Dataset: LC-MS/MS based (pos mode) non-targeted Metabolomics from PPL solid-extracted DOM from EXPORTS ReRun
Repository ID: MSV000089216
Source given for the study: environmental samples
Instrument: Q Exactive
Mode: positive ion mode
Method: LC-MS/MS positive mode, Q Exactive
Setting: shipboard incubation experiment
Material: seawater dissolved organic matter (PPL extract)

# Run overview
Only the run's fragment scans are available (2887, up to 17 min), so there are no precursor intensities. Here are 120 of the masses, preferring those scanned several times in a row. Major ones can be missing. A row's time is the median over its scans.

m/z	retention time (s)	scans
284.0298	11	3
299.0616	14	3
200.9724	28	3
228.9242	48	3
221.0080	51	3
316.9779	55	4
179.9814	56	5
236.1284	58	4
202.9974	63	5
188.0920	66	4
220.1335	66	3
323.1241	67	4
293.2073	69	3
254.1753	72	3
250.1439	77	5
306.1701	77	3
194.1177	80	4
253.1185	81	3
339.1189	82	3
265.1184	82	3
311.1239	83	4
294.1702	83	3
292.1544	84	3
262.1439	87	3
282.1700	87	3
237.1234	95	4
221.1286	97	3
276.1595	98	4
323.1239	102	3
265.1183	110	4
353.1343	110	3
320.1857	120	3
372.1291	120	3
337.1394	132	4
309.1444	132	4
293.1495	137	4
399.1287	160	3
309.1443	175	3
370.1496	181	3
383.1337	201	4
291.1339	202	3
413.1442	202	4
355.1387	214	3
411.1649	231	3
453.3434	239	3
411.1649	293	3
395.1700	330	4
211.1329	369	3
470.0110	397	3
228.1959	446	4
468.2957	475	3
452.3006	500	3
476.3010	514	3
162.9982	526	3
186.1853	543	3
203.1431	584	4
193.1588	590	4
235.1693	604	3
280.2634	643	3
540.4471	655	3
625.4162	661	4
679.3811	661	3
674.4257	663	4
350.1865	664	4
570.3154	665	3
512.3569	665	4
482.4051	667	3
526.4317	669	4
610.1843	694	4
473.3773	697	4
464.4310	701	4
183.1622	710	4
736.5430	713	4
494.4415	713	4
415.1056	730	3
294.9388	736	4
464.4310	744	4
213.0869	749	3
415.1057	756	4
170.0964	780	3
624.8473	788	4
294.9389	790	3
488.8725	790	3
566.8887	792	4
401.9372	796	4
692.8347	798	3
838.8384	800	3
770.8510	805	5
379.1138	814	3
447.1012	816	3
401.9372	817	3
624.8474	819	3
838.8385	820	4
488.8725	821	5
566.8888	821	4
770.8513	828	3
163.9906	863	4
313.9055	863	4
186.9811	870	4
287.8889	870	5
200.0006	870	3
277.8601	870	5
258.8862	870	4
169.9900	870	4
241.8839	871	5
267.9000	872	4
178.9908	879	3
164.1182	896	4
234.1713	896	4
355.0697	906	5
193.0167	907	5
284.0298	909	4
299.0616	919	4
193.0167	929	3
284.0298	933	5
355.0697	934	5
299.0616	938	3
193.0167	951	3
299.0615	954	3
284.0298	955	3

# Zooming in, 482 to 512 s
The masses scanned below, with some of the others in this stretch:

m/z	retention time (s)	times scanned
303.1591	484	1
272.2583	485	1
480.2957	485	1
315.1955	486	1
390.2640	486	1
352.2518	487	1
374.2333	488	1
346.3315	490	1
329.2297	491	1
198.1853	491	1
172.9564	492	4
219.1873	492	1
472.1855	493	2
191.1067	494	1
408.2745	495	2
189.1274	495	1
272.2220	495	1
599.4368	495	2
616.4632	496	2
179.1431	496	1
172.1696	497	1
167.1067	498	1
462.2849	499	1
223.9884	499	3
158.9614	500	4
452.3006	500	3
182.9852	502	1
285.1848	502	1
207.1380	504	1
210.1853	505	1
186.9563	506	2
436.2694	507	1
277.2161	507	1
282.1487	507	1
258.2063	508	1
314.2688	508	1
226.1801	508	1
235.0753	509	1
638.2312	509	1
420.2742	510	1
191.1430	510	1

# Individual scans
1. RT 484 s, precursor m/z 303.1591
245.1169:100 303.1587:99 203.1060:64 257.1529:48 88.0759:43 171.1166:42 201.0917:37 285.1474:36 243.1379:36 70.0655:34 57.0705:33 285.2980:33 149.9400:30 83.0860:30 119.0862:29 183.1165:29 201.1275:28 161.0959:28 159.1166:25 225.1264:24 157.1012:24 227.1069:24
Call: Losses from the precursor: C2H4O2 to 243.1379, C5H8O4 to 171.1166, C6H10O4 to 157.1012. Low-mass fragments fit 157.1012 C12H13+, 119.0862 C9H11+, 88.0759 C4H10NO+, 83.0860 C6H11+, 70.0655 C4H8N+, 57.0705 C4H9+.

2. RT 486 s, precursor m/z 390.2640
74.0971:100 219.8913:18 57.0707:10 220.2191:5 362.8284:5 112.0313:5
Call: Tentative composition C23H36NO4+. Confidence 0.68.
Assigned peaks: m/z 74.0971 C4H12N+; m/z 57.0707 C4H9+

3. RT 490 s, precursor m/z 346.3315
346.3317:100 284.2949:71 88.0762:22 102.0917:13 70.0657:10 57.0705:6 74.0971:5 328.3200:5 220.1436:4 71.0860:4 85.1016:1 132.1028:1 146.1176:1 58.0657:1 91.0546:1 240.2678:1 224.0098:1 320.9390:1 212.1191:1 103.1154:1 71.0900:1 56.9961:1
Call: [M+H]+ of C20H43NO3; a weak lead is 2-[2-(2-hydroxyethoxy)ethyl-tetradecylamino]ethanol, CCCCCCCCCCCCCCN(CCO)CCOCCO or something close to it. Confidence 0.53.
Assigned peaks: m/z 346.3317 C20H44NO3+ precursor; m/z 284.2949 C18H38NO+ loss of C2H6O2; m/z 102.0917 C5H12NO+; m/z 88.0762 C4H10NO+; m/z 74.0971 C4H12N+; m/z 71.0860 C5H11+; m/z 70.0657 C4H8N+; m/z 57.0705 C4H9+

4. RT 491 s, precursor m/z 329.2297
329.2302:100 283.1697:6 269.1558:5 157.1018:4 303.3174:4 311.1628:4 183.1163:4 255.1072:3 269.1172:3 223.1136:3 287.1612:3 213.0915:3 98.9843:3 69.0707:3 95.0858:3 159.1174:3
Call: Composition C16H34NaO5+; not identified further. This ion alone may not settle the call.

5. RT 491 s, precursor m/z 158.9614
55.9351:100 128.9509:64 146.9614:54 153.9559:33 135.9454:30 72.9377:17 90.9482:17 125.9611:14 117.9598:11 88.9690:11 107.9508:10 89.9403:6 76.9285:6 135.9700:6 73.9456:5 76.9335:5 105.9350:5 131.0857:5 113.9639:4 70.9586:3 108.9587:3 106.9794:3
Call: Likely salt cluster ion. Confidence 0.80.

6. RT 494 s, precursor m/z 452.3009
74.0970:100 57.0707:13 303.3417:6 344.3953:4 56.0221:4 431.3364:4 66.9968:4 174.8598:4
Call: Tentative composition C25H42NO6+. A better scan would help confirm this. Confidence 0.72.
Assigned peaks: m/z 74.0970 C4H12N+; m/z 57.0707 C4H9+

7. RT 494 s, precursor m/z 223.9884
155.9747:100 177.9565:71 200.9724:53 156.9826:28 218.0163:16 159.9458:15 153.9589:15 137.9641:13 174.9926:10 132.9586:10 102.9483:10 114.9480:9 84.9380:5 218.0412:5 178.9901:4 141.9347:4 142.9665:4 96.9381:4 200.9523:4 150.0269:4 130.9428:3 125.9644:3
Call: Likely inorganic or metal-containing ion. Confidence 0.80.

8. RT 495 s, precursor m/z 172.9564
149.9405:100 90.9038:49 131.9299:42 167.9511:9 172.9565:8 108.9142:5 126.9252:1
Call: Likely inorganic or metal-containing ion. Confidence 0.80.

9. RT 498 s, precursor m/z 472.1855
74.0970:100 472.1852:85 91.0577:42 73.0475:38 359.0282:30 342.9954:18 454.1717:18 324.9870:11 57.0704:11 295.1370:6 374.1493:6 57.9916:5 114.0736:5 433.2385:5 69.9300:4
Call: Likely metal adduct ion. Confidence 0.95.

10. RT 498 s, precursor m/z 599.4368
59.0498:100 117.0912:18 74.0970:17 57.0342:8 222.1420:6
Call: [M+H]+ of C30H62O11; probably PPG (10), CC(O)COC(C)COC(C)COC(C)COC(C)COC(C)COC(C)COC(C)COC(C)COC(C)CO or a near isomer. Confidence 0.85.
Assigned peaks: m/z 117.0912 C6H13O2+; m/z 59.0498 C3H7O+; m/z 57.0342 C3H5O+
Possible structures for C30H62O11 [M+H]+ (probability): PPG (10), CC(O)COC(C)COC(C)COC(C)COC(C)COC(C)COC(C)COC(C)COC(C)COC(C)CO (0.45); CC(O)COC(C)COC(C)COC(C)COC(C)COCC(C)OCC(C)OCC(C)OCC(C)OCC(C)O (0.11); something else (0.44)

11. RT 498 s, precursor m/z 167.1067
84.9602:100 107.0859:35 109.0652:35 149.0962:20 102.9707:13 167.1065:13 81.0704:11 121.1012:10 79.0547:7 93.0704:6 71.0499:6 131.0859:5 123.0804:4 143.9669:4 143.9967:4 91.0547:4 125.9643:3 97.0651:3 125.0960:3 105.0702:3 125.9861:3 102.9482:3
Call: C10H15O2+; most likely C10H14O2 as [M+H]+. No structure assigned.

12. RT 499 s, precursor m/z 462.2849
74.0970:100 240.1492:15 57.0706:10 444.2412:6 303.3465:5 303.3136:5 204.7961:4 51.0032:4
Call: Tentative composition C26H40NO6+. A better scan would help confirm this. Confidence 0.90.
Assigned peaks: m/z 74.0970 C4H12N+; m/z 57.0706 C4H9+

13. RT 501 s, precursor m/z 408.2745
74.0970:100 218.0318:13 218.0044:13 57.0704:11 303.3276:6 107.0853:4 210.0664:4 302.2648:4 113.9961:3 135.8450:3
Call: Tentative composition C23H38NO5+. A better scan would help confirm this. Confidence 0.81.
Assigned peaks: m/z 107.0853 C8H11+; m/z 74.0970 C4H12N+; m/z 57.0704 C4H9+

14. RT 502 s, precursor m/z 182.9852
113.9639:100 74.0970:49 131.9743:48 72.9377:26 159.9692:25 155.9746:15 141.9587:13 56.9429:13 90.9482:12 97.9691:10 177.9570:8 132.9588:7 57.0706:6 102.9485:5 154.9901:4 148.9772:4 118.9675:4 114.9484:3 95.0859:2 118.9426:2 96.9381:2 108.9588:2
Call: Likely inorganic or metal-containing ion. Confidence 0.80.

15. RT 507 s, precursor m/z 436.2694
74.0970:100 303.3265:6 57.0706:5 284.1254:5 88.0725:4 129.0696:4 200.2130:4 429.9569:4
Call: Low-mass fragments fit 74.0970 C4H12N+. Candidate ion formulas, none certain: C24H38NO6+ 0.42.

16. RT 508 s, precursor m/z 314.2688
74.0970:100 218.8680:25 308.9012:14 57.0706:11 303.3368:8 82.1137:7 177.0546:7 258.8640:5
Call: Low-mass fragments fit 74.0970 C4H12N+. Candidate ion formulas, none certain: C18H36NO3+ 0.39.

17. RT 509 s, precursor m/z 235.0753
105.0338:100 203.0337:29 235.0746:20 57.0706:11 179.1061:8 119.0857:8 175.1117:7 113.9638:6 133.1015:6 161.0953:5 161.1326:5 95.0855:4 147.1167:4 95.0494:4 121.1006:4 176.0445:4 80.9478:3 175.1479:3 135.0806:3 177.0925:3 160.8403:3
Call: Candidate ion formulas, none certain: C16H11O2+ 0.19.

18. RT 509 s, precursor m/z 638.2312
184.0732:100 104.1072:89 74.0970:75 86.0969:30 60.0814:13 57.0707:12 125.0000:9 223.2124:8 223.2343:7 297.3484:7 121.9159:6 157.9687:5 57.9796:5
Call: Low-mass fragments fit 104.1072 C5H14NO+, 86.0969 C5H12N+, 74.0970 C4H12N+, 60.0814 C3H10N+.

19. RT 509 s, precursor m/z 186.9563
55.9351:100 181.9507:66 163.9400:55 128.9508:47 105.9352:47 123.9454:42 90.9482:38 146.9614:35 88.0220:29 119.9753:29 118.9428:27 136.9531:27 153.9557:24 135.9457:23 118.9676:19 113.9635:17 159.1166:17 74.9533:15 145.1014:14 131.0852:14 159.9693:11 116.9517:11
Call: Likely inorganic or metal-containing ion. Confidence 0.80.

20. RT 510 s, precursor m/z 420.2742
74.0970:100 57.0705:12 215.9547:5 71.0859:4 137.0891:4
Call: Tentative composition C24H38NO5+. A better scan would help confirm this. Confidence 0.72.
Assigned peaks: m/z 74.0970 C4H12N+; m/z 71.0859 C5H11+; m/z 57.0705 C4H9+

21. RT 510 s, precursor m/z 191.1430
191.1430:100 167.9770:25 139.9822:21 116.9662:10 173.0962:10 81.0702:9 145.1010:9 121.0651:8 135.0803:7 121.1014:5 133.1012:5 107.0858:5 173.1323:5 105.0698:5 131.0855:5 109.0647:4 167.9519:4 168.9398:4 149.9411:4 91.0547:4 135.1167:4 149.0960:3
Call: Composition C13H19O+; not identified further. Confidence 0.98.
Assigned peaks: m/z 191.1430 C13H19O+ precursor; m/z 173.1323 C13H17+ loss of H2O; m/z 149.0960 C10H13O+ loss of C3H6; m/z 145.1010 C11H13+ loss of C2H6O; m/z 135.1167 C10H15+ loss of C3H4O; m/z 135.0803 C9H11O+ loss of C4H8; m/z 133.1012 C10H13+ loss of C3H6O; m/z 131.0855 C10H11+ loss of C3H8O; m/z 121.1014 C9H13+ loss of C4H6O; m/z 121.0651 C8H9O+ loss of C5H10; m/z 109.0647 C7H9O+ loss of C6H10; m/z 107.0858 C8H11+ loss of C5H8O; m/z 105.0698 C8H9+ loss of C5H10O; m/z 91.0547 C7H7+; m/z 81.0702 C6H9+

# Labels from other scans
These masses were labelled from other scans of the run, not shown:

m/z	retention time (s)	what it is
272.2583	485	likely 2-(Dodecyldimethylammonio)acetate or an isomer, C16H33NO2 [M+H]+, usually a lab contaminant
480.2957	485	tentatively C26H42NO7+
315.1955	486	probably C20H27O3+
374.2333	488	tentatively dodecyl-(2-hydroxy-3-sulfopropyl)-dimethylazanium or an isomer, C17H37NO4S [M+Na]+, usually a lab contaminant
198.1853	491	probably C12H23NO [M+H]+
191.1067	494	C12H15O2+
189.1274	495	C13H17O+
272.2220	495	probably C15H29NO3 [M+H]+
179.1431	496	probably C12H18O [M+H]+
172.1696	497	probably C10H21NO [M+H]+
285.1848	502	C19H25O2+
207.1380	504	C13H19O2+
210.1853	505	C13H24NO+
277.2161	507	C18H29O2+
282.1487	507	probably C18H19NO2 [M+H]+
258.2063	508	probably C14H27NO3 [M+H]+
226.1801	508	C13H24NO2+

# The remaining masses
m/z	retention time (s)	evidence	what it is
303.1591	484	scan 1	no label
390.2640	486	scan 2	tentatively C23H36NO4+
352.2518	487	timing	probably [M+H]+ of the molecule that gives 374.2333 (C17H37NO4S), usually a lab contaminant
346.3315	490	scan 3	tentatively 2-[2-(2-hydroxyethoxy)ethyl-tetradecylamino]ethanol or an isomer, C20H43NO3 [M+H]+, usually a lab contaminant
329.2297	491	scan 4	probably C16H34NaO5+
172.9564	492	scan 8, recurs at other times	probably an inorganic or metal-containing ion (perhaps background, or a peak's tail)
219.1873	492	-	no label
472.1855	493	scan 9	probably a metal adduct ion
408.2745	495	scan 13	tentatively C23H38NO5+
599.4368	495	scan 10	likely PPG (10) or an isomer, C30H62O11 [M+H]+, usually a lab contaminant
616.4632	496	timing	probably [M+NH4]+ of the molecule that gives 599.4368 (likely PPG (10) or an isomer), usually a lab contaminant
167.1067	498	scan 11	probably C10H14O2 [M+H]+
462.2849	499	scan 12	tentatively C26H40NO6+
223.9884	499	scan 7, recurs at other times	probably an inorganic or metal-containing ion (perhaps background, or a peak's tail)
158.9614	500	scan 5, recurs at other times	probably a salt cluster ion (perhaps background, or a peak's tail)
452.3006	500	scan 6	tentatively C25H42NO6+
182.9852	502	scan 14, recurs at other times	probably an inorganic or metal-containing ion (perhaps background, or a peak's tail)
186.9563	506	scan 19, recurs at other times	probably an inorganic or metal-containing ion (perhaps background, or a peak's tail)
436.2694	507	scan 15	no label
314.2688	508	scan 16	no label
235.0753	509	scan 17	no label
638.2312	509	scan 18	no label
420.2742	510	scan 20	tentatively C24H38NO5+
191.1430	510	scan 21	C13H19O+

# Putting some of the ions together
- At 488 s, 2 masses probably come from one molecule, tentatively dodecyl-(2-hydroxy-3-sulfopropyl)-dimethylazanium or an isomer (C17H37NO4S), usually a lab contaminant: 374.2333 [M+Na]+ and 352.2518 [M+H]+.
- At 495 s, 2 masses probably come from one molecule, likely PPG (10) or an isomer (C30H62O11), usually a lab contaminant: 599.4368 [M+H]+ and 616.4632 [M+NH4]+.